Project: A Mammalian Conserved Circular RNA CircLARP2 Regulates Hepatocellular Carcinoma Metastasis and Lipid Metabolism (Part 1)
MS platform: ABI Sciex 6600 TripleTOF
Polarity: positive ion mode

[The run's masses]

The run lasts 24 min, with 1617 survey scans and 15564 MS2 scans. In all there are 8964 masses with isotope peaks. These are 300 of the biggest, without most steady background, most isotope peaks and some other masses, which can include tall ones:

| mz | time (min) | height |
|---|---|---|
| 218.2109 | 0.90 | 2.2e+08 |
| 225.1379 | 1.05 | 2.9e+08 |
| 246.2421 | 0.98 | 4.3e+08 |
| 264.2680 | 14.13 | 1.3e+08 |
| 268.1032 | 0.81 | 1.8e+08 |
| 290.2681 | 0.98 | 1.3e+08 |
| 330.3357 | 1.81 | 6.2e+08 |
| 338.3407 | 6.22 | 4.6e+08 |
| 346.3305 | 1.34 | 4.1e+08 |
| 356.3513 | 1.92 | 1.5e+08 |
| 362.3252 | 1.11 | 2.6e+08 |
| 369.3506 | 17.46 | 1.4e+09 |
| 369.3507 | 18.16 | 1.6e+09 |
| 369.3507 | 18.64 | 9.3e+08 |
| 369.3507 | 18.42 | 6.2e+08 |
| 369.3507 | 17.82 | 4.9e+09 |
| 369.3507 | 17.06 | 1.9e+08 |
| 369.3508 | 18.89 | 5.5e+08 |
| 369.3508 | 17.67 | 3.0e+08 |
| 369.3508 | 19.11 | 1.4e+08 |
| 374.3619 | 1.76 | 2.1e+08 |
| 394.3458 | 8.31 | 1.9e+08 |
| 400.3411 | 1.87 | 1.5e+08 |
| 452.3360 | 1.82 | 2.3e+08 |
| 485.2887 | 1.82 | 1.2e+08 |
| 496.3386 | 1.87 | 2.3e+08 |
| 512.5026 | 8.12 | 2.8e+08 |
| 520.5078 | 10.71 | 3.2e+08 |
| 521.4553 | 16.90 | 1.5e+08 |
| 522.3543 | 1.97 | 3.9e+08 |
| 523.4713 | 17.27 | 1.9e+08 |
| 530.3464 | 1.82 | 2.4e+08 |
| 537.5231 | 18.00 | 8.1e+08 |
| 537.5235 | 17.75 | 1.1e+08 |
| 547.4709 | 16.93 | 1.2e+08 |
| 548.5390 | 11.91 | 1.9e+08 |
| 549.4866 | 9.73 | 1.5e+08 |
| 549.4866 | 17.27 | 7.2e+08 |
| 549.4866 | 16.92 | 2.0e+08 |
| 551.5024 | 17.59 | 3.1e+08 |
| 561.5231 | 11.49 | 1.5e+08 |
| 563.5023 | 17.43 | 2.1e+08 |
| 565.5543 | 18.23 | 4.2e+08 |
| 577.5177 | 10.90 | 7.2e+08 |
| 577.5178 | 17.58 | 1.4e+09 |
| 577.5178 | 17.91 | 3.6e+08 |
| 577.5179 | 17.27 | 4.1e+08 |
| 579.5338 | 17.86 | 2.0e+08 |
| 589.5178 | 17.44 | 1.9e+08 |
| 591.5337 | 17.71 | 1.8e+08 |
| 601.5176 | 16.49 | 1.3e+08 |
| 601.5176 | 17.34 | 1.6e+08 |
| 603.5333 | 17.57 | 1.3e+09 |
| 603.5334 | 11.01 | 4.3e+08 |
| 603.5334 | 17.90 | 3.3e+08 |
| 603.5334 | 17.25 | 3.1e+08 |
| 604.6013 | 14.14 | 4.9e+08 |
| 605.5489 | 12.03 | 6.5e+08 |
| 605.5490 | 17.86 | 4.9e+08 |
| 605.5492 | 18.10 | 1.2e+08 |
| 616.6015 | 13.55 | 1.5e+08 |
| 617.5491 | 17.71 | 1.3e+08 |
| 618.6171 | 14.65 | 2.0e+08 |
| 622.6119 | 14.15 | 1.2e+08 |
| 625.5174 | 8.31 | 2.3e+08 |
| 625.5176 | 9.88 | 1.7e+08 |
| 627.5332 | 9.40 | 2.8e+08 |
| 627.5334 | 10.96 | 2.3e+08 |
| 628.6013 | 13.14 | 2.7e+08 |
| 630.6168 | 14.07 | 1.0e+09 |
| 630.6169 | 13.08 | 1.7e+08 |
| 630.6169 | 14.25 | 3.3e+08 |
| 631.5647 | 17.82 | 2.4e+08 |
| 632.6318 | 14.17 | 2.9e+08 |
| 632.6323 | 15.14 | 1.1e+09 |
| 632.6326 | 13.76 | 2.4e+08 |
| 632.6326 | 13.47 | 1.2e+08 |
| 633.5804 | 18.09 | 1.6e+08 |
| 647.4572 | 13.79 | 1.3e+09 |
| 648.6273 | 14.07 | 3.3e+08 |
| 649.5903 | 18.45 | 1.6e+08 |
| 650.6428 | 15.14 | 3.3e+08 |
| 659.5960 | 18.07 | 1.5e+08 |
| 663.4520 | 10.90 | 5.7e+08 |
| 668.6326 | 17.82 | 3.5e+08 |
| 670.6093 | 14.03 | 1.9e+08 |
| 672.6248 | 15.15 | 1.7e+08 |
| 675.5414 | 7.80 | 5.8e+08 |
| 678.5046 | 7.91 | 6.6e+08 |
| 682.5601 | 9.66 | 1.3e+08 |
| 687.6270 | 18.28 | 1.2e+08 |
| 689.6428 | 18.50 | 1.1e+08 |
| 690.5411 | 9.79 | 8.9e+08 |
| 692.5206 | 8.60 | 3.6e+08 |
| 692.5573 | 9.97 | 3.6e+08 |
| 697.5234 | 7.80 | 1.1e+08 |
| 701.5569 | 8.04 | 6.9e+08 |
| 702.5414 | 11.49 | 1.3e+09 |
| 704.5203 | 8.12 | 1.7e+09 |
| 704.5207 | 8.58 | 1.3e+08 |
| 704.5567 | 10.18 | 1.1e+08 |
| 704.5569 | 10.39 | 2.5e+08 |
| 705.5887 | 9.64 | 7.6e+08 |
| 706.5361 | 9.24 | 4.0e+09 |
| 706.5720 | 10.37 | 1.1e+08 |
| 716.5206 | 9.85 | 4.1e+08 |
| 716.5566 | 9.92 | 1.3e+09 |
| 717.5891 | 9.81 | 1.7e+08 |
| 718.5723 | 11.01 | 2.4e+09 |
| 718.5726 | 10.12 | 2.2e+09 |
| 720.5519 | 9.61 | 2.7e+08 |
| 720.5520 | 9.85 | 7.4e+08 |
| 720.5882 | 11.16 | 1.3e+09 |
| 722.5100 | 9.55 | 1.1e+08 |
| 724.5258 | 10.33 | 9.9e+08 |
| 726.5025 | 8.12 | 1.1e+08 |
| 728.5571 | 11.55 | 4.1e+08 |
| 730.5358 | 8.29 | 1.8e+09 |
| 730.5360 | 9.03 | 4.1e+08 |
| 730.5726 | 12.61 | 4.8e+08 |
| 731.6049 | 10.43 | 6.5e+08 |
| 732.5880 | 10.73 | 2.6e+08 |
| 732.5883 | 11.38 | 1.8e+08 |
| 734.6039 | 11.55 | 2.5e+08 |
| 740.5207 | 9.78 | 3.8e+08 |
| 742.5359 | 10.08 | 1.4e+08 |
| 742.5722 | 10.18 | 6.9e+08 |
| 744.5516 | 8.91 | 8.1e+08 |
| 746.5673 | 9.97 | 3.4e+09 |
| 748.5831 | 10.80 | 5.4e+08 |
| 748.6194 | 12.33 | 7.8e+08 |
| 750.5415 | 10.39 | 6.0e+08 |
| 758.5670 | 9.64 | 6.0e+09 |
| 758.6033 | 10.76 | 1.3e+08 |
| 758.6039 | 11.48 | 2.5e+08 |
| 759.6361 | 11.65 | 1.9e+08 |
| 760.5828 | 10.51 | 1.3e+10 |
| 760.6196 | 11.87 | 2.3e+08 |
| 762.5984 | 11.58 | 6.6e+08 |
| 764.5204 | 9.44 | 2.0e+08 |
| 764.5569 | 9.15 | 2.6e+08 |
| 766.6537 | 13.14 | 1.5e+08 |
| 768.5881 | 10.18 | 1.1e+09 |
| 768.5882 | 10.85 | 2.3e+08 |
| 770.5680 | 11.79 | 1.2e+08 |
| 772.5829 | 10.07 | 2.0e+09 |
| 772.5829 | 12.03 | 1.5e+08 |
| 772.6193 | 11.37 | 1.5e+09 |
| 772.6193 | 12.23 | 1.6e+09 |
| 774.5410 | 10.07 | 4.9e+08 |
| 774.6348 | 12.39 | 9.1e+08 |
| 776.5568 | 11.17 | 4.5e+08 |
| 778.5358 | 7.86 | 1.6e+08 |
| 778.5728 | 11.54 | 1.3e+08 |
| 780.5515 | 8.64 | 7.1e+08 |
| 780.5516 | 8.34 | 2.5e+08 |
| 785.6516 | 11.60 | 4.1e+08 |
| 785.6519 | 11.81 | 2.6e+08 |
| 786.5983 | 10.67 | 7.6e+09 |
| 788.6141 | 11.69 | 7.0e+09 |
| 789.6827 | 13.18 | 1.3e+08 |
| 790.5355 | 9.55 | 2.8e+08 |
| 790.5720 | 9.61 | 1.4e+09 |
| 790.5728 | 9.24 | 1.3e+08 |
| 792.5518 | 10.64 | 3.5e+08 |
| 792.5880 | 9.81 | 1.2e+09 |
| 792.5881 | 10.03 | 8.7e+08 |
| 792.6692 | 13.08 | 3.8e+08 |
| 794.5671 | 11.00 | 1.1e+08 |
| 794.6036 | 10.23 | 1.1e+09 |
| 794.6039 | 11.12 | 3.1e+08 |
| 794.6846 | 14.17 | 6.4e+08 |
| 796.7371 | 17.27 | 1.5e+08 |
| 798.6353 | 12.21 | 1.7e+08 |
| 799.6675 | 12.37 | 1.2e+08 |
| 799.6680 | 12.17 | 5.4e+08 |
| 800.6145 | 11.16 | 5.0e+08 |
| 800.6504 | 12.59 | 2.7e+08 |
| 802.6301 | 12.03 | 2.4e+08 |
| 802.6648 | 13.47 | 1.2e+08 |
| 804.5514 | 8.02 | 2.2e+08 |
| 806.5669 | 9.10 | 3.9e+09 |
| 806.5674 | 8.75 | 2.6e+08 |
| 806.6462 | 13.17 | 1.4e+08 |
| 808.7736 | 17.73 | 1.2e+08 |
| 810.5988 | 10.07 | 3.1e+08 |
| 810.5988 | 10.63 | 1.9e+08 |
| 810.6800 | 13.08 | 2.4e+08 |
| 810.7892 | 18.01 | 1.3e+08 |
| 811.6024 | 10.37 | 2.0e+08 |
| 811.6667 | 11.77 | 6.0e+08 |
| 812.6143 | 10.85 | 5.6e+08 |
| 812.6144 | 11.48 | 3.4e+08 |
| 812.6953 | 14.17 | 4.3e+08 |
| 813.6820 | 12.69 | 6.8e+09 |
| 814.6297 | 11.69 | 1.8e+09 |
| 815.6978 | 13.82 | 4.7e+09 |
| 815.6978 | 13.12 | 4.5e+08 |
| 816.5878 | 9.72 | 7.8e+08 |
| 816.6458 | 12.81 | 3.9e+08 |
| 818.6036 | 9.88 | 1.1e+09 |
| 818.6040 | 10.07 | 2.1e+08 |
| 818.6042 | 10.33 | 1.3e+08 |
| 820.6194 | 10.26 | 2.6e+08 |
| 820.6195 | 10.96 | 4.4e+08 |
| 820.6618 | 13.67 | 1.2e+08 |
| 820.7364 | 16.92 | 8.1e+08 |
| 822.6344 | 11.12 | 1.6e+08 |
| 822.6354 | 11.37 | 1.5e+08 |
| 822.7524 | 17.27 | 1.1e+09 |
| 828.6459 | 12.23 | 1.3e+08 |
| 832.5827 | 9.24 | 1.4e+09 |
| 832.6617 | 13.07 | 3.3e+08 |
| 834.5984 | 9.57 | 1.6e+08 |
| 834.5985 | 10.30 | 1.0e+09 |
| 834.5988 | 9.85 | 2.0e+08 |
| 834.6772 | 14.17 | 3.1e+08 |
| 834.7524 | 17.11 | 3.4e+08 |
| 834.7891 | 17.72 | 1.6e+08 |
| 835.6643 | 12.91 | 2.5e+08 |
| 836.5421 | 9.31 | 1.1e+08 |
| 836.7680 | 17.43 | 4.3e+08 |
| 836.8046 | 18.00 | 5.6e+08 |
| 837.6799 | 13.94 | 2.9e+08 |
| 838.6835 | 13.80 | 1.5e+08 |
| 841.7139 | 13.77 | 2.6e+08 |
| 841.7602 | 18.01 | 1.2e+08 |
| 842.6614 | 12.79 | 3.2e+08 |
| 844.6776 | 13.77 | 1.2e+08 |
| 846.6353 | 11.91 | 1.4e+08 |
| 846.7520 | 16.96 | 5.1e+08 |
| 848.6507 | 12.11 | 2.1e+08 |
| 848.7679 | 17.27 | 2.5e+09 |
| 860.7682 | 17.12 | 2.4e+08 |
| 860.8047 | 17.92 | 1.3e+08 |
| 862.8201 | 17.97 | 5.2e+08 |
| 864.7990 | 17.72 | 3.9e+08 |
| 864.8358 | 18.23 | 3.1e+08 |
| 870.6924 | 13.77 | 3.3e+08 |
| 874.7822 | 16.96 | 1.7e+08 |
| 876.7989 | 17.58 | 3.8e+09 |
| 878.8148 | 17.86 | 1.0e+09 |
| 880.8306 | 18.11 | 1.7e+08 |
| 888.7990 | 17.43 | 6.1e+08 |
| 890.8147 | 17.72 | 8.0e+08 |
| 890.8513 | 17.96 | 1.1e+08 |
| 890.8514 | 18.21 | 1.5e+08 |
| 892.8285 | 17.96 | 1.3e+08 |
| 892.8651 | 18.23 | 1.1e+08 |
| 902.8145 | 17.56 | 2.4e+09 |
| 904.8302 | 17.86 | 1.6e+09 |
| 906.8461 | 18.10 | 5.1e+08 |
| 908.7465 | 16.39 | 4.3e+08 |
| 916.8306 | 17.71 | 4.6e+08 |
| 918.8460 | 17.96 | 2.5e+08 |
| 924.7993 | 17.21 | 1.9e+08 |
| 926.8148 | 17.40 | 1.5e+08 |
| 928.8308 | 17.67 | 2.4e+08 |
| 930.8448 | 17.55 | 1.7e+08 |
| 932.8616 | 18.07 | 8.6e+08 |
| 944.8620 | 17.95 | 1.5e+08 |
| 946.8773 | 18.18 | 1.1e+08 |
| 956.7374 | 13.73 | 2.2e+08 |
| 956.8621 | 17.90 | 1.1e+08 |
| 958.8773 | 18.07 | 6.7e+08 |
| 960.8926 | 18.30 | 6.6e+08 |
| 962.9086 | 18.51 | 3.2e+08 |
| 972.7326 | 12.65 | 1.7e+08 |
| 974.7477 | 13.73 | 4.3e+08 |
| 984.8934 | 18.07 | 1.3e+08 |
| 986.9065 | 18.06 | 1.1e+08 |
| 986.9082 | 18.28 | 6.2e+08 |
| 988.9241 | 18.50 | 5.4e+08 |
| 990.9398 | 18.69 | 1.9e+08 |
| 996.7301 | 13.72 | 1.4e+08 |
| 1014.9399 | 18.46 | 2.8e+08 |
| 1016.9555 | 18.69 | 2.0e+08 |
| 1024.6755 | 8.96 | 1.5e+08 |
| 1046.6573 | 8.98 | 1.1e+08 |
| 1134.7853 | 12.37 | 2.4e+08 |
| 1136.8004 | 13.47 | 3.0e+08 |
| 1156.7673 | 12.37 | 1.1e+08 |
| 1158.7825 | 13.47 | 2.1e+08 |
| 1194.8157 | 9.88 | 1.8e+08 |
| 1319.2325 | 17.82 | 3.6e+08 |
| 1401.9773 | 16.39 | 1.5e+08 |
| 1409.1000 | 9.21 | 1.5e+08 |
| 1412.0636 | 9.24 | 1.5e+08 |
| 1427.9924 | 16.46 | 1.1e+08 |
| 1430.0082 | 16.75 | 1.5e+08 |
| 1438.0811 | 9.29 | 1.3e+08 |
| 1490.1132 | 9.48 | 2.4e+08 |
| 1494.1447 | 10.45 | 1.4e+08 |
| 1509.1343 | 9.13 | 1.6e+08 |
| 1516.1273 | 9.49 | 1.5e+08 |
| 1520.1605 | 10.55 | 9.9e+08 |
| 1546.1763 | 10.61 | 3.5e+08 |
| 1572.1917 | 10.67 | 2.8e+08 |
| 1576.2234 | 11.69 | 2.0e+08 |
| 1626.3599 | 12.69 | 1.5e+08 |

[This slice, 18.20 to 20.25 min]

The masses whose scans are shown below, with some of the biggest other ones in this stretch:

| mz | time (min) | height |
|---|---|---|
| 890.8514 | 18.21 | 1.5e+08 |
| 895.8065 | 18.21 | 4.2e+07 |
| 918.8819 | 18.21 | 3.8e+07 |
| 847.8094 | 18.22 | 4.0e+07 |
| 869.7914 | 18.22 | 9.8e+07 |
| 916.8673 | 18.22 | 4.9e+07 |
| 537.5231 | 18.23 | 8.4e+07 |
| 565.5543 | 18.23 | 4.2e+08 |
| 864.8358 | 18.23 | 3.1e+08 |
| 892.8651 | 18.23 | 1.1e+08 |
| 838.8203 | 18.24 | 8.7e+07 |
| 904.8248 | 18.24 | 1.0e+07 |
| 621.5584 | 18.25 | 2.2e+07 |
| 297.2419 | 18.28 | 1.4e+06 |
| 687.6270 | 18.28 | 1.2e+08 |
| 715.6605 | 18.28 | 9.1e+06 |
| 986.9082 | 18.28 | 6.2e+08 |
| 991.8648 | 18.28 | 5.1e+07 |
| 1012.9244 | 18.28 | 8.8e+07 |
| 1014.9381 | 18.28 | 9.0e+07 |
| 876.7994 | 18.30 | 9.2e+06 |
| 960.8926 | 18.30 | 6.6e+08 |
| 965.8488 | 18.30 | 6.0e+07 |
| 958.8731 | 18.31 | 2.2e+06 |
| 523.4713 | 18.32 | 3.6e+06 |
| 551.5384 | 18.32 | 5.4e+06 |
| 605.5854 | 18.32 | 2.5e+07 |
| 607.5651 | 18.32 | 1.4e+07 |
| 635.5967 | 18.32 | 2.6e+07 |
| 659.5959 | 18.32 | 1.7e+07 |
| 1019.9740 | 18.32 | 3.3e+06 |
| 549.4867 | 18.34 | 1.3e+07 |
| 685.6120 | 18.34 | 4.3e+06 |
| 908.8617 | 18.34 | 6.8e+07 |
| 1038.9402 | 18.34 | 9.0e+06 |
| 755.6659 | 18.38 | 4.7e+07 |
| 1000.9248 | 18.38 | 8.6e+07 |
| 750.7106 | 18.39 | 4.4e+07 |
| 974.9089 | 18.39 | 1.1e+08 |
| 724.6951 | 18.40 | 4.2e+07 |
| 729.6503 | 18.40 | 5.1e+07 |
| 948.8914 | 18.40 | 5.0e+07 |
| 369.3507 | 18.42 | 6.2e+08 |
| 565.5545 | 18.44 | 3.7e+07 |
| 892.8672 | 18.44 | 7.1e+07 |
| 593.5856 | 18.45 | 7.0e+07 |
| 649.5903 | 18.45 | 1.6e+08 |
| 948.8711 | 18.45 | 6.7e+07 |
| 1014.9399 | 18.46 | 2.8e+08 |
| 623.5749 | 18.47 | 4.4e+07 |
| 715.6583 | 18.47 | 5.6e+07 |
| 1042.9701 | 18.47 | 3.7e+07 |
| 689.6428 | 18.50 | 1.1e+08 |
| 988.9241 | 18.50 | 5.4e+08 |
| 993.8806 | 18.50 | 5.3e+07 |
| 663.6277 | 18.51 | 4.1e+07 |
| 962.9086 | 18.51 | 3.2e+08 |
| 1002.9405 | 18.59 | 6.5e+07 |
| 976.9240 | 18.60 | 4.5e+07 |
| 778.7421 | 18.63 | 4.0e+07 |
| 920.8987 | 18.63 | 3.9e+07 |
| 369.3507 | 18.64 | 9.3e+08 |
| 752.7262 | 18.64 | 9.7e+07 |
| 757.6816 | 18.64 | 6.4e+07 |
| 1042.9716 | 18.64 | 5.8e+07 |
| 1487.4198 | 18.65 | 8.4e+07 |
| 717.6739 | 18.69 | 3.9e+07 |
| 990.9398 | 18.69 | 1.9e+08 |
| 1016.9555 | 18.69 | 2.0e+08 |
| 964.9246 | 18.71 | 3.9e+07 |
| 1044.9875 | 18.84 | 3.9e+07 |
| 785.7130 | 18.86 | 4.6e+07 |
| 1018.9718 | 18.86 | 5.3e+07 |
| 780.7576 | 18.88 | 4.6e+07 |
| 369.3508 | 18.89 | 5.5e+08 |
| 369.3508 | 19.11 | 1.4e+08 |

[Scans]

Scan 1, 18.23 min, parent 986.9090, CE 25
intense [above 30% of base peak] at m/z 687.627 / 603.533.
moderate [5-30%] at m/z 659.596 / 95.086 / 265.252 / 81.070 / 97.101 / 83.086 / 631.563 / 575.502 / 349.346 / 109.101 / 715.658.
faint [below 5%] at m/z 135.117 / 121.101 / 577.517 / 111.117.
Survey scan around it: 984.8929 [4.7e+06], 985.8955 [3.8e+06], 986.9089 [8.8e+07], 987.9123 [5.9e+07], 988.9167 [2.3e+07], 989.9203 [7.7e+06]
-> [M+NH4]+ of TG 60:3, C63H116O6 (rule-based lipid annotation). Sum composition; the individual chains are not resolved.
Peak formulas, by exact mass:
- 81.070: C6H9+
- 83.086: C6H11+
- 95.086: C7H11+
- 97.101: C7H13+
- 109.101: C8H13+
- 111.117: C8H15+
- 121.101: C9H13+
- 135.117: C10H15+
- 349.346: C24H45O+
- 575.502: C37H67O4+
- 603.533: C39H71O4+
- 659.596: C43H79O4+
- 687.627: C45H83O4+

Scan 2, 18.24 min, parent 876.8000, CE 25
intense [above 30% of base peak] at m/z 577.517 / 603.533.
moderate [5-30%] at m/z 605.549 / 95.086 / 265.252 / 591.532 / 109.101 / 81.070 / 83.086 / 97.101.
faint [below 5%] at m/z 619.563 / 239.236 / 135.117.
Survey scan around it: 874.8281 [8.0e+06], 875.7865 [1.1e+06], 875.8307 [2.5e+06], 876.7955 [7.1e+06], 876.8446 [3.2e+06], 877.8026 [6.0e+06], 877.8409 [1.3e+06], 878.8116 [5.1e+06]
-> triacylglycerol; TG 52:2; C55H102O6; [M+NH4]+. Only the total of carbons and double bonds is known.
Peak formulas, by exact mass:
- 81.070: C6H9+
- 83.086: C6H11+
- 95.086: C7H11+
- 97.101: C7H13+
- 109.101: C8H13+
- 135.117: C10H15+
- 239.236: C16H31O+
- 265.252: C18H33O+
- 603.533: C39H71O4+
- 605.549: C39H73O4+

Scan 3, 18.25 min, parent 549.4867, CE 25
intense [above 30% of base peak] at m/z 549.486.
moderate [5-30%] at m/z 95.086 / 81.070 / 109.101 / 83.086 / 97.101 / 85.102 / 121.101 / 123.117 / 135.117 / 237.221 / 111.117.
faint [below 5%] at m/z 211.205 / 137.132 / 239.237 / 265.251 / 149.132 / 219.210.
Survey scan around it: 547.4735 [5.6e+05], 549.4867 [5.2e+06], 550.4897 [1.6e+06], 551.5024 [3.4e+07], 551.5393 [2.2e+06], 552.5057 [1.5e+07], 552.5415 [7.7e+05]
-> The ion is C35H65O4+. Likely class: Glycerolipids.
Peak formulas, by exact mass:
- 81.070: C6H9+
- 83.086: C6H11+
- 85.102: C6H13+
- 95.086: C7H11+
- 97.101: C7H13+
- 109.101: C8H13+
- 111.117: C8H15+
- 121.101: C9H13+
- 123.117: C9H15+
- 135.117: C10H15+
- 137.132: C10H17+
- 149.132: C11H17+
- 211.205: C14H27O+
- 219.210: C16H27+
- 237.221: C16H29O+
- 239.237: C16H31O+
- 549.486: C35H65O4+ (precursor)

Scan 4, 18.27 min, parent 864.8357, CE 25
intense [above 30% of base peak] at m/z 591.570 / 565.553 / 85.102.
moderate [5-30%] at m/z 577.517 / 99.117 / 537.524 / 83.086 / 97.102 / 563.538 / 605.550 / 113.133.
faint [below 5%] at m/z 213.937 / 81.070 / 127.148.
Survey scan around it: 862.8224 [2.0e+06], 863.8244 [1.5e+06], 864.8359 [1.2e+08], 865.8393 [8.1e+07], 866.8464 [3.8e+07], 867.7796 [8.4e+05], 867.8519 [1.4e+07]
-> The ion is C55H110NO5+.

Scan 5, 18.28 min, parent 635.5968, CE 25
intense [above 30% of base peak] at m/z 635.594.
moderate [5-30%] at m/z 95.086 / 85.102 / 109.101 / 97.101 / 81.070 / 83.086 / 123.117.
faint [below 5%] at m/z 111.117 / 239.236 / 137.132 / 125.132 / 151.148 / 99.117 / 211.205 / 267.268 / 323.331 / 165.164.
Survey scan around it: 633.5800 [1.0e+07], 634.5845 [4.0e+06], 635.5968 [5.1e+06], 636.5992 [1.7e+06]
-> Ranked ion formulas (unconfirmed): C41H79O4+, score 0.86. Top candidate: [M+H]+ of C41H78O4. Assuming C41H79O4+: fragment formulas: 323.331 C22H43O+, 267.268 C18H35O+, 239.236 C16H31O+, 211.205 C14H27O+, 165.164 C12H21+, 151.148 C11H19+, 137.132 C10H17+, 125.132 C9H17+, 123.117 C9H15+, 111.117 C8H15+, 109.101 C8H13+, 99.117 C7H15+, 97.101 C7H13+, 95.086 C7H11+, 85.102 C6H13+, 83.086 C6H11+, 81.070 C6H9+.

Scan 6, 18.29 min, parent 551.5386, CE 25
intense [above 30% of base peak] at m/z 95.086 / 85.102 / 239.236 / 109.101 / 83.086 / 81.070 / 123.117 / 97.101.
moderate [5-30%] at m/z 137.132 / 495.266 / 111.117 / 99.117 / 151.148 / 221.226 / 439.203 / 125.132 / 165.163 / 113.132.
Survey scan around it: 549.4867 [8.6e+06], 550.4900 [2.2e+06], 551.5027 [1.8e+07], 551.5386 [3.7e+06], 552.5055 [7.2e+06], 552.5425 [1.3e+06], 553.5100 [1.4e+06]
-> The ion is C36H71O3+.
Peak formulas, by exact mass:
- 81.070: C6H9+
- 83.086: C6H11+
- 85.102: C6H13+
- 95.086: C7H11+
- 97.101: C7H13+
- 99.117: C7H15+
- 109.101: C8H13+
- 111.117: C8H15+
- 113.132: C8H17+
- 123.117: C9H15+
- 125.132: C9H17+
- 137.132: C10H17+
- 151.148: C11H19+
- 165.163: C12H21+
- 221.226: C16H29+
- 239.236: C16H31O+

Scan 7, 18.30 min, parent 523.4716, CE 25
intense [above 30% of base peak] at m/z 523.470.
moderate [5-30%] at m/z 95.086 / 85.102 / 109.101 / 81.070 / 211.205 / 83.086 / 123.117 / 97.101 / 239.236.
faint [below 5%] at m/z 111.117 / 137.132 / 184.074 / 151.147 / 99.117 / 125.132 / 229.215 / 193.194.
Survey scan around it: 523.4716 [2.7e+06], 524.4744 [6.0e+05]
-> Best ion formula, uncertain: C33H63O4+.
Peak formulas, by exact mass:
- 81.070: C6H9+
- 83.086: C6H11+
- 85.102: C6H13+
- 95.086: C7H11+
- 97.101: C7H13+
- 99.117: C7H15+
- 109.101: C8H13+
- 111.117: C8H15+
- 123.117: C9H15+
- 125.132: C9H17+
- 137.132: C10H17+
- 151.147: C11H19+
- 193.194: C14H25+
- 211.205: C14H27O+
- 229.215: C14H29O2+
- 239.236: C16H31O+
- 523.470: C33H63O4+ (precursor)

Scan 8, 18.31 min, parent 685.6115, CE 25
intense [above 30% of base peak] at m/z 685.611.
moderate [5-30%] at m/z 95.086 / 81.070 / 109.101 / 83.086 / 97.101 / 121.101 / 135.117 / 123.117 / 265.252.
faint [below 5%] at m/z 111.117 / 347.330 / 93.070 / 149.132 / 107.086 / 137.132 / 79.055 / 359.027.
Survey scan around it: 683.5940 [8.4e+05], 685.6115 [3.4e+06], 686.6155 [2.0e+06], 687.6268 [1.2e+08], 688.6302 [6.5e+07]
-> The ion is C45H81O4+. Likely class: Glycerolipids.
Peak formulas, by exact mass:
- 79.055: C6H7+
- 81.070: C6H9+
- 83.086: C6H11+
- 93.070: C7H9+
- 95.086: C7H11+
- 97.101: C7H13+
- 107.086: C8H11+
- 109.101: C8H13+
- 111.117: C8H15+
- 121.101: C9H13+
- 123.117: C9H15+
- 135.117: C10H15+
- 137.132: C10H17+
- 149.132: C11H17+
- 265.252: C18H33O+
- 347.330: C24H43O+
- 685.611: C45H81O4+ (precursor)

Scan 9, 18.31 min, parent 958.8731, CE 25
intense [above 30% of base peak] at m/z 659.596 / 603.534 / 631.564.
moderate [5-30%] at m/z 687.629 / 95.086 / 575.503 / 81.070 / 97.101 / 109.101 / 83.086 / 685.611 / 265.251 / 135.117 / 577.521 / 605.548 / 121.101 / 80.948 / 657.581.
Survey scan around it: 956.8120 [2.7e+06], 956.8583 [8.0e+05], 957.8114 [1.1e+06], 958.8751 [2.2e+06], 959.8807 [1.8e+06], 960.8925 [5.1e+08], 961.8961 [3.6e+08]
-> Ion C61H116NO6+, likely [M+NH4]+ of C61H112O6; structure open. Likely class: Glycerolipids.
Peak formulas, by exact mass:
- 81.070: C6H9+
- 83.086: C6H11+
- 95.086: C7H11+
- 97.101: C7H13+
- 109.101: C8H13+
- 121.101: C9H13+
- 135.117: C10H15+
- 575.503: C37H67O4+
- 577.521: C37H69O4+
- 603.534: C39H71O4+
- 657.581: C43H77O4+
- 659.596: C43H79O4+
- 687.629: C45H83O4+

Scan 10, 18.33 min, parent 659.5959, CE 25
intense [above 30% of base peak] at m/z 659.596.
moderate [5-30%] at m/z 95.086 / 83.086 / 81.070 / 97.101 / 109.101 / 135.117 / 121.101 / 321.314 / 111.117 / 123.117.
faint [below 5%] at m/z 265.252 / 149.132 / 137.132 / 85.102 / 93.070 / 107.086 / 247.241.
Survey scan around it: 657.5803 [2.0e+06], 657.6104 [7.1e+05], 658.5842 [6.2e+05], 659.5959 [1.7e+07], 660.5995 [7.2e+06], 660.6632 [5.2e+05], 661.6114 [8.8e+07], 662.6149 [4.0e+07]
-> The ion is C43H79O4+. Likely class: Glycerolipids.
Peak formulas, by exact mass:
- 81.070: C6H9+
- 83.086: C6H11+
- 85.102: C6H13+
- 93.070: C7H9+
- 95.086: C7H11+
- 97.101: C7H13+
- 107.086: C8H11+
- 109.101: C8H13+
- 111.117: C8H15+
- 121.101: C9H13+
- 123.117: C9H15+
- 135.117: C10H15+
- 137.132: C10H17+
- 149.132: C11H17+
- 247.241: C18H31+
- 265.252: C18H33O+
- 659.596: C43H79O4+ (precursor)

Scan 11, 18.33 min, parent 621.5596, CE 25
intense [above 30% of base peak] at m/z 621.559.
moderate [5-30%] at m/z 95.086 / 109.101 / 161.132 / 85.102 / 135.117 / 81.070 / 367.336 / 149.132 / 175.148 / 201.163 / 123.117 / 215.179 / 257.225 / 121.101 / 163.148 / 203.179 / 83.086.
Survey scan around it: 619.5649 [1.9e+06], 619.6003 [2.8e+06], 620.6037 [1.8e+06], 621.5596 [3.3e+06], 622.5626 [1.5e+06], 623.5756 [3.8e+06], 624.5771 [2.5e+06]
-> Precursor ion composition C43H73O2+; no structure assigned.
Peak formulas, by exact mass:
- 81.070: C6H9+
- 83.086: C6H11+
- 85.102: C6H13+
- 95.086: C7H11+
- 109.101: C8H13+
- 121.101: C9H13+
- 123.117: C9H15+
- 135.117: C10H15+
- 149.132: C11H17+
- 161.132: C12H17+
- 163.148: C12H19+
- 175.148: C13H19+
- 201.163: C15H21+
- 203.179: C15H23+
- 215.179: C16H23+
- 367.336: C27H43+
- 621.559: C43H73O2+ (precursor)

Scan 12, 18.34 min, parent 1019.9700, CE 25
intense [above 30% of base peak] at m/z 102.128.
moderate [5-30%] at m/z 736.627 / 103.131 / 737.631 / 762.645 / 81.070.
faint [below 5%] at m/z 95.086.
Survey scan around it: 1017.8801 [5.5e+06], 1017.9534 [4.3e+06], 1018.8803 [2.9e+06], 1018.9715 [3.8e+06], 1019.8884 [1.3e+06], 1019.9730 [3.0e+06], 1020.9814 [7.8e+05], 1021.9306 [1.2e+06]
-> The ion is C64H127N2O6+. Another ion of the same compound would help confirm this.
Peak formulas, by exact mass:
- 81.070: C6H9+
- 95.086: C7H11+
- 102.128: C6H16N+

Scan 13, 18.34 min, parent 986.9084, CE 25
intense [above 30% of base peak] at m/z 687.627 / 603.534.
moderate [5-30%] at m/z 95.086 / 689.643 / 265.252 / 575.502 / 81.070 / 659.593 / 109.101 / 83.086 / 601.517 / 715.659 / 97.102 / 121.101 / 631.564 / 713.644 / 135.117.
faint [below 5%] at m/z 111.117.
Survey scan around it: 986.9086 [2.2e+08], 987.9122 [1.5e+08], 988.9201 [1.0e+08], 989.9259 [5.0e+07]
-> Lipid: TG 60:3 (C63H116O6, [M+NH4]+).
Peak formulas, by exact mass:
- 81.070: C6H9+
- 83.086: C6H11+
- 95.086: C7H11+
- 97.102: C7H13+
- 109.101: C8H13+
- 111.117: C8H15+
- 121.101: C9H13+
- 135.117: C10H15+
- 603.534: C39H71O4+
- 687.627: C45H83O4+
- 689.643: C45H85O4+
- 713.644: C47H85O4+
- 715.659: C47H87O4+

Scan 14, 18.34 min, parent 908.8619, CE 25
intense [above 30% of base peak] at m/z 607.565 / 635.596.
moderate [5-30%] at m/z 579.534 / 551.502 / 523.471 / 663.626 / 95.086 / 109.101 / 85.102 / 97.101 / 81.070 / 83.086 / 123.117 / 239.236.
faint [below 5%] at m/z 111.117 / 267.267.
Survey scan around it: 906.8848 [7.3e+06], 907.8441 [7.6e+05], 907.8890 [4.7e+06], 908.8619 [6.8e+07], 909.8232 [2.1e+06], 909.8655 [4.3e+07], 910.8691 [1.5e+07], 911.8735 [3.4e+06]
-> Level 3: TG 54:0 | C57H110O6 | [M+NH4]+.
Peak formulas, by exact mass:
- 81.070: C6H9+
- 83.086: C6H11+
- 85.102: C6H13+
- 95.086: C7H11+
- 97.101: C7H13+
- 109.101: C8H13+
- 111.117: C8H15+
- 123.117: C9H15+
- 239.236: C16H31O+
- 523.471: C33H63O4+
- 551.502: C35H67O4+
- 579.534: C37H71O4+
- 607.565: C39H75O4+
- 635.596: C41H79O4+

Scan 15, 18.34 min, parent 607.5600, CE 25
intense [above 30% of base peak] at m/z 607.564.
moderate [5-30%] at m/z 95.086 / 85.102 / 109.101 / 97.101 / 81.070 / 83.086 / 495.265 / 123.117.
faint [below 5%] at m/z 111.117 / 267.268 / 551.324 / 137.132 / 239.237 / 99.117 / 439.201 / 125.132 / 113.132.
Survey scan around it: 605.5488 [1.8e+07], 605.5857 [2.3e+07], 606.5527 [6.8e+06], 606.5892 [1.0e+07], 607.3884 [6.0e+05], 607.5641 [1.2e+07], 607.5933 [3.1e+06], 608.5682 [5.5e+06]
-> Appears at about the same time as scan 14, whose fragments include this mass, so it may be a piece broken off in the ion source. Without that clue: Fragments with one fitting formula: 137.132 C10H17+, 123.117 C9H15+, 113.132 C8H17+, 111.117 C8H15+, 109.101 C8H13+, 99.117 C7H15+, 97.101 C7H13+, 95.086 C7H11+, 85.102 C6H13+, 83.086 C6H11+, 81.070 C6H9+.

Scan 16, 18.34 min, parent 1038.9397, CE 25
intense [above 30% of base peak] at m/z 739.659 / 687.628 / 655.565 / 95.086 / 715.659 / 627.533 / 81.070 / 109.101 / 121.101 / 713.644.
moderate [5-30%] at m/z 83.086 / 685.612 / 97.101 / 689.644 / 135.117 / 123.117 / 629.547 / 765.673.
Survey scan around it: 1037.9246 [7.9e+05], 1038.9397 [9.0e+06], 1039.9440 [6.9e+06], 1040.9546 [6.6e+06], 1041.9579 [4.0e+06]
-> Ion C67H124NO6+, likely [M+NH4]+ of C67H120O6; structure open. Likely class: Glycerolipids.
Peak formulas, by exact mass:
- 81.070: C6H9+
- 83.086: C6H11+
- 95.086: C7H11+
- 97.101: C7H13+
- 109.101: C8H13+
- 121.101: C9H13+
- 123.117: C9H15+
- 135.117: C10H15+
- 627.533: C41H71O4+
- 655.565: C43H75O4+
- 685.612: C45H81O4+
- 687.628: C45H83O4+
- 689.644: C45H85O4+
- 713.644: C47H85O4+
- 715.659: C47H87O4+
- 739.659: C49H87O4+

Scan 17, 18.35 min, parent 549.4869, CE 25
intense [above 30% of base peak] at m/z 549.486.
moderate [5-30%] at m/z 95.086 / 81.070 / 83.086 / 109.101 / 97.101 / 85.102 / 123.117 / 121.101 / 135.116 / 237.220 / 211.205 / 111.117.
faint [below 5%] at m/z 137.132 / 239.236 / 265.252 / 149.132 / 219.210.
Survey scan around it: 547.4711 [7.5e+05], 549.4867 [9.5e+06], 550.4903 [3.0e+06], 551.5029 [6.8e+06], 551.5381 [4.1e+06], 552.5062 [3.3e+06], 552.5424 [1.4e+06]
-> The ion is C35H65O4+. Likely class: Glycerolipids.
Peak formulas, by exact mass:
- 81.070: C6H9+
- 83.086: C6H11+
- 85.102: C6H13+
- 95.086: C7H11+
- 97.101: C7H13+
- 109.101: C8H13+
- 111.117: C8H15+
- 121.101: C9H13+
- 123.117: C9H15+
- 135.116: C10H15+
- 137.132: C10H17+
- 149.132: C11H17+
- 211.205: C14H27O+
- 219.210: C16H27+
- 239.236: C16H31O+
- 265.252: C18H33O+
- 549.486: C35H65O4+ (precursor)

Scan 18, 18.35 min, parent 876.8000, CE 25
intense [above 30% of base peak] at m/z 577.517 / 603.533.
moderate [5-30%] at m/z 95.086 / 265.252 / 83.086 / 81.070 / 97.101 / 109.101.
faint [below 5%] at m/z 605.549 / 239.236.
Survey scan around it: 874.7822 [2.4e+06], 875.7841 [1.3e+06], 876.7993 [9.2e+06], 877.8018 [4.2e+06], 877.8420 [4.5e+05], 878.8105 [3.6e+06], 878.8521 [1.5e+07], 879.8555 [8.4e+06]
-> Level 3: TG 52:2 | C55H102O6 | [M+NH4]+. Only the total of carbons and double bonds is known.
Peak formulas, by exact mass:
- 81.070: C6H9+
- 83.086: C6H11+
- 95.086: C7H11+
- 97.101: C7H13+
- 109.101: C8H13+
- 239.236: C16H31O+
- 265.252: C18H33O+

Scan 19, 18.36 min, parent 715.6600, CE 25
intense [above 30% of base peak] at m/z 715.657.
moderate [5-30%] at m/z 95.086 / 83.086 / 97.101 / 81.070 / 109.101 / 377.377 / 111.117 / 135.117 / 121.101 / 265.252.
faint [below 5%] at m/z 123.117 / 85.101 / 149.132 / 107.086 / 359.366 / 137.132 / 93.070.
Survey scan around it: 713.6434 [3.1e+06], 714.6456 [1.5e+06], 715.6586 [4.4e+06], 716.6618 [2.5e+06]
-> Ion C47H87O4+, likely [M+H-H2O]+ of C47H88O5; structure open. Likely class: Glycerolipids.
Peak formulas, by exact mass:
- 81.070: C6H9+
- 83.086: C6H11+
- 85.101: C6H13+
- 93.070: C7H9+
- 95.086: C7H11+
- 97.101: C7H13+
- 107.086: C8H11+
- 109.101: C8H13+
- 111.117: C8H15+
- 121.101: C9H13+
- 123.117: C9H15+
- 135.117: C10H15+
- 137.132: C10H17+
- 149.132: C11H17+
- 265.252: C18H33O+
- 359.366: C26H47+
- 715.657: C47H87O4+ (precursor)

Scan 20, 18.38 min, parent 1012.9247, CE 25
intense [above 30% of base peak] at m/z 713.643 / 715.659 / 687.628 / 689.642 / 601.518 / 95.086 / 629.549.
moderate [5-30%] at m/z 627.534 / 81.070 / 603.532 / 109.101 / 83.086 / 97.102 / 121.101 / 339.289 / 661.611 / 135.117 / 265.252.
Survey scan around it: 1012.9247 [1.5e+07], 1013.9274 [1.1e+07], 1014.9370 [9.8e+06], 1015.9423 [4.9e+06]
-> triacylglycerol; TG 62:4; C65H118O6; [M+NH4]+. Only the total of carbons and double bonds is known.
Peak formulas, by exact mass:
- 81.070: C6H9+
- 83.086: C6H11+
- 95.086: C7H11+
- 97.102: C7H13+
- 109.101: C8H13+
- 121.101: C9H13+
- 135.117: C10H15+
- 265.252: C18H33O+
- 339.289: C21H39O3+
- 601.518: C39H69O4+
- 627.534: C41H71O4+
- 629.549: C41H73O4+
- 687.628: C45H83O4+
- 713.643: C47H85O4+
- 715.659: C47H87O4+

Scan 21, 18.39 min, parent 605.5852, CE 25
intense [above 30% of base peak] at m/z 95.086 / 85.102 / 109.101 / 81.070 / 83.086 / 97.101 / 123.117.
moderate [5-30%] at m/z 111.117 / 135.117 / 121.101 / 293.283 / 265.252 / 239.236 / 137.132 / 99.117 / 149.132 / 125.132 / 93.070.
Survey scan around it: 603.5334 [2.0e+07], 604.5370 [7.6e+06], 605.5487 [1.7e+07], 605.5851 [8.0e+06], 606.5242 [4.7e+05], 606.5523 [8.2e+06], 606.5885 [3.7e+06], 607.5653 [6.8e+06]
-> Ranked ion formulas (unconfirmed): C40H77O3+, score 0.91. Top candidate: [M+H]+ of C40H76O3. Assuming C40H77O3+: fragment formulas: 293.283 C20H37O+, 265.252 C18H33O+, 239.236 C16H31O+, 149.132 C11H17+, 137.132 C10H17+, 135.117 C10H15+, 125.132 C9H17+, 123.117 C9H15+, 121.101 C9H13+, 111.117 C8H15+, 109.101 C8H13+, 99.117 C7H15+, 97.101 C7H13+, 95.086 C7H11+, 93.070 C7H9+, 85.102 C6H13+, 83.086 C6H11+, 81.070 C6H9+. The spectrum may be mixed.

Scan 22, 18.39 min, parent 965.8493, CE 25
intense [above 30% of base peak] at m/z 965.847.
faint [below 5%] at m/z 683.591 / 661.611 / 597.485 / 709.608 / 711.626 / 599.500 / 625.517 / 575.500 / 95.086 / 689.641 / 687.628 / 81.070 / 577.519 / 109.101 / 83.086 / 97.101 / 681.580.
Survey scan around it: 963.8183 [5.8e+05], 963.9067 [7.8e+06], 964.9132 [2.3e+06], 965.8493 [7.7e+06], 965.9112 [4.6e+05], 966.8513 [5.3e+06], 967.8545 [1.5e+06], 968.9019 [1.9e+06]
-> The ion is C61H114NaO6+. Likely class: Glycerolipids.
Peak formulas, by exact mass:
- 81.070: C6H9+
- 83.086: C6H11+
- 95.086: C7H11+
- 97.101: C7H13+
- 109.101: C8H13+
- 575.500: C35H68NaO4+
- 597.485: C37H66NaO4+
- 599.500: C37H68NaO4+
- 625.517: C39H70NaO4+
- 681.580: C43H78NaO4+
- 689.641: C43H86NaO4+
- 711.626: C45H84NaO4+
- 965.847: C61H114NaO6+ (precursor)

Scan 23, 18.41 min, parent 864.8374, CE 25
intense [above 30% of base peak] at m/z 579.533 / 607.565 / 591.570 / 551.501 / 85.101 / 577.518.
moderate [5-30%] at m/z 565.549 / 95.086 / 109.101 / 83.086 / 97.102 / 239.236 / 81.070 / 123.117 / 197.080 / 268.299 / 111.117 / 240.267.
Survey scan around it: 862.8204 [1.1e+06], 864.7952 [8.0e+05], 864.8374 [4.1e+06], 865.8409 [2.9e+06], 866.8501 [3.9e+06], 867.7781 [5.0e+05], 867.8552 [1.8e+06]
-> Ion C55H110NO5+, likely [M+NH4]+ of C55H106O5; structure open. Likely class: Glycerolipids.
Peak formulas, by exact mass:
- 81.070: C6H9+
- 83.086: C6H11+
- 85.101: C6H13+
- 95.086: C7H11+
- 97.102: C7H13+
- 109.101: C8H13+
- 111.117: C8H15+
- 123.117: C9H15+
- 197.080: C10H13O4+
- 579.533: C37H71O4+
- 591.570: C39H75O3+
- 607.565: C39H75O4+

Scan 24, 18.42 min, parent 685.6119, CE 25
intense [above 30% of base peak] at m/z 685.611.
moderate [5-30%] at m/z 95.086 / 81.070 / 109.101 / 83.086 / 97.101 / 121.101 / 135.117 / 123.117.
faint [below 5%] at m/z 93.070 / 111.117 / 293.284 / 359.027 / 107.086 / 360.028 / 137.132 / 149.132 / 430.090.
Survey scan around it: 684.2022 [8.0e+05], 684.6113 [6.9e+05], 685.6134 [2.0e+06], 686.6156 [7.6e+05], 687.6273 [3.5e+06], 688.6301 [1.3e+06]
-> Elutes with scan 16, which has this ion among its fragments, so it may be a piece formed before the scan. Without that clue: The ion is C45H81O4+. A better scan would help confirm this.
Peak formulas, by exact mass:
- 81.070: C6H9+
- 83.086: C6H11+
- 93.070: C7H9+
- 95.086: C7H11+
- 97.101: C7H13+
- 107.086: C8H11+
- 109.101: C8H13+
- 111.117: C8H15+
- 121.101: C9H13+
- 123.117: C9H15+
- 135.117: C10H15+
- 137.132: C10H17+
- 149.132: C11H17+
- 293.284: C20H37O+
- 685.611: C45H81O4+ (precursor)

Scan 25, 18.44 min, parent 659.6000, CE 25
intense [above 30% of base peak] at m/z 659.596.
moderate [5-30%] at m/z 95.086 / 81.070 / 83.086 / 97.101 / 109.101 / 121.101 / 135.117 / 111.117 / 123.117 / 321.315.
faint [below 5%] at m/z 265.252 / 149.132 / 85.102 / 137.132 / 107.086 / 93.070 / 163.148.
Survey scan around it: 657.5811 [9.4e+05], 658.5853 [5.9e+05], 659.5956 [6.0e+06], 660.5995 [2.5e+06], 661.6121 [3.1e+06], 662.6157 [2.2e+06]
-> Fragments with one fitting formula: 163.148 C12H19+, 149.132 C11H17+, 137.132 C10H17+, 135.117 C10H15+, 123.117 C9H15+, 121.101 C9H13+, 111.117 C8H15+, 109.101 C8H13+, 107.086 C8H11+, 97.101 C7H13+, 95.086 C7H11+, 93.070 C7H9+, 85.102 C6H13+, 83.086 C6H11+, 81.070 C6H9+.

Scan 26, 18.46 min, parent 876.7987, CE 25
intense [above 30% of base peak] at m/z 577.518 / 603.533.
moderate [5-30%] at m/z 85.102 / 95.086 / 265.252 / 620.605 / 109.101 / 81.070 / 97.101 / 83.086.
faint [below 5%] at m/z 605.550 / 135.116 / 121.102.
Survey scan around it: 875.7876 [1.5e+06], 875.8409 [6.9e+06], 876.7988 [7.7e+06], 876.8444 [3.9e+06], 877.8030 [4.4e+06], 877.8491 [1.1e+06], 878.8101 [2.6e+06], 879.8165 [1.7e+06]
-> Lipid: TG 52:2 (C55H102O6, [M+NH4]+). Only the total of carbons and double bonds is known.
Peak formulas, by exact mass:
- 81.070: C6H9+
- 83.086: C6H11+
- 85.102: C6H13+
- 95.086: C7H11+
- 97.101: C7H13+
- 109.101: C8H13+
- 121.102: C9H13+
- 135.116: C10H15+
- 265.252: C18H33O+
- 577.518: C37H69O4+
- 603.533: C39H71O4+
- 605.550: C39H73O4+

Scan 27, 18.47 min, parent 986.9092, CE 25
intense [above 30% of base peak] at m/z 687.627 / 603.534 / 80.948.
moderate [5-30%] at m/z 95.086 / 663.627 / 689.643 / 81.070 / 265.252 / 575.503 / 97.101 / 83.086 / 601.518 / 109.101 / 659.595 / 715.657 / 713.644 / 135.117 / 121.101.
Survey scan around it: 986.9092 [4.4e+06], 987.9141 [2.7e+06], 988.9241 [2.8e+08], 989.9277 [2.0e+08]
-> [M+NH4]+ of TG 60:3, C63H116O6 (rule-based lipid annotation). Sum composition; the individual chains are not resolved.
Peak formulas, by exact mass:
- 81.070: C6H9+
- 83.086: C6H11+
- 95.086: C7H11+
- 97.101: C7H13+
- 109.101: C8H13+
- 121.101: C9H13+
- 135.117: C10H15+
- 265.252: C18H33O+
- 575.503: C37H67O4+
- 601.518: C39H69O4+
- 603.534: C39H71O4+
- 663.627: C43H83O4+
- 687.627: C45H83O4+
- 689.643: C45H85O4+
- 713.644: C47H85O4+

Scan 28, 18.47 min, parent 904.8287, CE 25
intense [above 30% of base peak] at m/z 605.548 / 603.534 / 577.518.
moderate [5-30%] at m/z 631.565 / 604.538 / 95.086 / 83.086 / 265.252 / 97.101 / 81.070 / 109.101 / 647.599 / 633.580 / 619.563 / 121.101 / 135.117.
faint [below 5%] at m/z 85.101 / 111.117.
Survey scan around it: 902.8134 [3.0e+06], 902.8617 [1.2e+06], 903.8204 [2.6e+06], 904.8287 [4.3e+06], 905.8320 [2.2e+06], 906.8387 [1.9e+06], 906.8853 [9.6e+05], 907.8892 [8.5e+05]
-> Lipid: TG 54:2 (C57H106O6, [M+NH4]+).
Peak formulas, by exact mass:
- 81.070: C6H9+
- 83.086: C6H11+
- 85.101: C6H13+
- 95.086: C7H11+
- 97.101: C7H13+
- 109.101: C8H13+
- 111.117: C8H15+
- 121.101: C9H13+
- 135.117: C10H15+
- 577.518: C37H69O4+
- 603.534: C39H71O4+
- 631.565: C41H75O4+
- 633.580: C41H77O4+
- 647.599: C42H79O4+

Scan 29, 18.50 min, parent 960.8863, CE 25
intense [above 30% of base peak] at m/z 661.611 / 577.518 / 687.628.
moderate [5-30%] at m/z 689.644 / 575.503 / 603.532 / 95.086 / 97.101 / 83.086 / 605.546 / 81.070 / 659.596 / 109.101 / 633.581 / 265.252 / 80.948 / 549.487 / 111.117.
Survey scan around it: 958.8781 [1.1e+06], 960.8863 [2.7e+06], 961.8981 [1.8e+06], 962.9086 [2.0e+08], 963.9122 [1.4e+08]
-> Best ion formula, uncertain: C61H116NO6+.

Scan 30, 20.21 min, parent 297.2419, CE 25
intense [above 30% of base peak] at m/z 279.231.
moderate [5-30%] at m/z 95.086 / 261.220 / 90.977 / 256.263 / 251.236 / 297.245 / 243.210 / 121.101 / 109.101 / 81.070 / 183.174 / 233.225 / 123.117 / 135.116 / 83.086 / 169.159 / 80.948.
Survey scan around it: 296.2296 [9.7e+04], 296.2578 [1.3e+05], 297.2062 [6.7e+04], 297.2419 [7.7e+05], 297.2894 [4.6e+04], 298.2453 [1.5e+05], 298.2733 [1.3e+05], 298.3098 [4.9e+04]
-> The ion is C18H33O3+.

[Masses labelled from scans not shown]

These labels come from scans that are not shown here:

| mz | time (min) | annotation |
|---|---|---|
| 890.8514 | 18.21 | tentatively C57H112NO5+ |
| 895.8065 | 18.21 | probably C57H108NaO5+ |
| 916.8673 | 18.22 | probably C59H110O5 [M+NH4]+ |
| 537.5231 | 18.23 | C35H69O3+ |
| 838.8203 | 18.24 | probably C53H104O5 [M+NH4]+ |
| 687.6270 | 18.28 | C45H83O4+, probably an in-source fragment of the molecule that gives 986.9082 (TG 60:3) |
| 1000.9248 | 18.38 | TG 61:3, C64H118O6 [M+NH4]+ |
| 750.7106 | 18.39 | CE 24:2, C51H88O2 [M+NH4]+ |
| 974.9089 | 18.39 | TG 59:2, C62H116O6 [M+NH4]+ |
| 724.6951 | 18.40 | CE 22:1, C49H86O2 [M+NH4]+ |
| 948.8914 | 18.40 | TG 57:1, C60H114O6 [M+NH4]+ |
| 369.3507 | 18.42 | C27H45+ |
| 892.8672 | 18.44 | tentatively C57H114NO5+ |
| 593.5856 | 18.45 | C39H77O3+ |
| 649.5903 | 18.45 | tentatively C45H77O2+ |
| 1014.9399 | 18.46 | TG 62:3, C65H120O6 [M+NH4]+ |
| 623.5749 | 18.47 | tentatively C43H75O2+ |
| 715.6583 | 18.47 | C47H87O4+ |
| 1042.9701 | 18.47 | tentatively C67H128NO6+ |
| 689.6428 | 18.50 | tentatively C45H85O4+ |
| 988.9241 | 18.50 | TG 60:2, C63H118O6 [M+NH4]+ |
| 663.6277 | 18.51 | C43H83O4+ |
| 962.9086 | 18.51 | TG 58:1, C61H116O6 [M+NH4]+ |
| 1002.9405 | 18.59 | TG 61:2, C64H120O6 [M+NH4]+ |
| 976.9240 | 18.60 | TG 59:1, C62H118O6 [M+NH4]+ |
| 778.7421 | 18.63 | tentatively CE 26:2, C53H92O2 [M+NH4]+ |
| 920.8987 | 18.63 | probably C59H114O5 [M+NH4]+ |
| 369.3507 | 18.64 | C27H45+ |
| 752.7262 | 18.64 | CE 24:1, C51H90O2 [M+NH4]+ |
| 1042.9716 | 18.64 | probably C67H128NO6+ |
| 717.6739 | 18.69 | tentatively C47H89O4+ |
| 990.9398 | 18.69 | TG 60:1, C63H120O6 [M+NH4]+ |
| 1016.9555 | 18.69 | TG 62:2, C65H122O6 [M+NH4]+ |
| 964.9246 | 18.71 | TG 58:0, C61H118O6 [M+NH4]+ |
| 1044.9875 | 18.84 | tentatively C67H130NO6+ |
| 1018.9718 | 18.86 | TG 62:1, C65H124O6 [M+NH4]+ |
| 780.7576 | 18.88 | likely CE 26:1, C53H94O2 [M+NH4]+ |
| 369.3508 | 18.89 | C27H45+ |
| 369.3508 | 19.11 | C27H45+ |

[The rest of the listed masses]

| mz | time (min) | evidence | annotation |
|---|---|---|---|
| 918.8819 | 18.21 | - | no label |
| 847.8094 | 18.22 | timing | probably [M+H]+ of the molecule that gives 864.8358 (C55H106O5) |
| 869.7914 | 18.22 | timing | probably [M+Na]+ of the molecule that gives 864.8358 (C55H106O5) |
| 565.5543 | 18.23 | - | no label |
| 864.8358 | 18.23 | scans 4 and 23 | probably C55H106O5 [M+NH4]+ |
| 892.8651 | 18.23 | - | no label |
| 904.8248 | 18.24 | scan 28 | TG 54:2, C57H106O6 [M+NH4]+ |
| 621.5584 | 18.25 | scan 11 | C43H73O2+ |
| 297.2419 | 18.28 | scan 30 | probably C18H33O3+ |
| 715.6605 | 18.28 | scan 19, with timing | C47H87O4+, probably an in-source fragment of the molecule that gives 1012.9244 (TG 62:4) |
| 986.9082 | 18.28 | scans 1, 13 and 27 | TG 60:3, C63H116O6 [M+NH4]+ |
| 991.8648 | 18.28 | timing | probably [M+Na]+ of the molecule that gives 986.9082 (TG 60:3) |
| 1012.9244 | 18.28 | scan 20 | TG 62:4, C65H118O6 [M+NH4]+ |
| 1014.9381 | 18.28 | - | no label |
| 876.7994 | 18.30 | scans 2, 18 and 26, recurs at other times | TG 52:2, C55H102O6 [M+NH4]+ (perhaps background, or a peak's tail) |
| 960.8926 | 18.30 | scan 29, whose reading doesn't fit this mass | no label |
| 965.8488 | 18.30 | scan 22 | C61H114NaO6+ |
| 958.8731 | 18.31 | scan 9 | probably C61H112O6 [M+NH4]+ |
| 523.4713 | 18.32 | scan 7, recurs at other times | tentatively C33H63O4+ (perhaps background, or a peak's tail) |
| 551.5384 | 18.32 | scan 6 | C36H71O3+ |
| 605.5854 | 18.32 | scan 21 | no label |
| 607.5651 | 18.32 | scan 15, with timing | probably an in-source fragment of the molecule that gives 908.8617 (TG 54:0) |
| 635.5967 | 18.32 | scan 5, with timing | probably an in-source fragment of the molecule that gives 908.8617 (TG 54:0) |
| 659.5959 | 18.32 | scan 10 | C43H79O4+ |
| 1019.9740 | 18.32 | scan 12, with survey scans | probably an isotope peak of 1018.9690, and not the ion that its scan alone suggests |
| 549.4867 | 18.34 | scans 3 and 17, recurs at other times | C35H65O4+ (perhaps background, or a peak's tail) |
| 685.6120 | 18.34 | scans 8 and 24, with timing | C45H81O4+, probably an in-source fragment of the molecule that gives 1038.9402 (C67H120O6) |
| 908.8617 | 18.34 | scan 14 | TG 54:0, C57H110O6 [M+NH4]+ |
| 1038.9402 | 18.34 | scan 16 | probably C67H120O6 [M+NH4]+ |
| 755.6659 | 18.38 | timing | probably [M+Na]+ of the molecule that gives 750.7106 (CE 24:2) |
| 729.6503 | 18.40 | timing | probably [M+Na]+ of the molecule that gives 724.6951 (CE 22:1) |
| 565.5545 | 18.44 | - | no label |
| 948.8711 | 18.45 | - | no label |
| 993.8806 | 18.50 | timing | probably [M+Na]+ of the molecule that gives 988.9241 (TG 60:2) |
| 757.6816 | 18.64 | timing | probably [M+Na]+ of the molecule that gives 752.7262 (CE 24:1) |
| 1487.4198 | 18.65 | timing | probably [2M+NH4]+ of the molecule that gives 752.7262 (CE 24:1) |
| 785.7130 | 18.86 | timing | probably [M+Na]+ of the molecule that gives 780.7576 (likely CE 26:1) |

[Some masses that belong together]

- At 18.23 min, 3 masses probably come from one molecule, C55H106O5: 864.8358 [M+NH4]+, 847.8094 [M+H]+ and 869.7914 [M+Na]+.
- At 18.28 min, 3 masses probably come from one molecule, TG 60:3 (C63H116O6): 986.9082 [M+NH4]+, 991.8648 [M+Na]+ and 687.6270 fragment.
- At 18.28 min, 2 masses probably come from one molecule, TG 62:4 (C65H118O6): 1012.9244 [M+NH4]+ and 715.6605 fragment.
- At 18.34 min, 3 masses probably come from one molecule, TG 54:0 (C57H110O6): 908.8617 [M+NH4]+, 607.5651 fragment and 635.5967 fragment.
- At 18.34 min, 2 masses probably come from one molecule, C67H120O6: 1038.9402 [M+NH4]+ and 685.6120 fragment.
- At 18.39 min, 2 masses probably come from one molecule, CE 24:2 (C51H88O2): 750.7106 [M+NH4]+ and 755.6659 [M+Na]+.
- At 18.40 min, 2 masses probably come from one molecule, CE 22:1 (C49H86O2): 724.6951 [M+NH4]+ and 729.6503 [M+Na]+.
- At 18.50 min, 2 masses probably come from one molecule, TG 60:2 (C63H118O6): 988.9241 [M+NH4]+ and 993.8806 [M+Na]+.
- At 18.64 min, 3 masses probably come from one molecule, CE 24:1 (C51H90O2): 752.7262 [M+NH4]+, 757.6816 [M+Na]+ and 1487.4198 [2M+NH4]+.
- At 18.88 min, 2 masses probably come from one molecule, likely CE 26:1 (C53H94O2): 780.7576 [M+NH4]+ and 785.7130 [M+Na]+.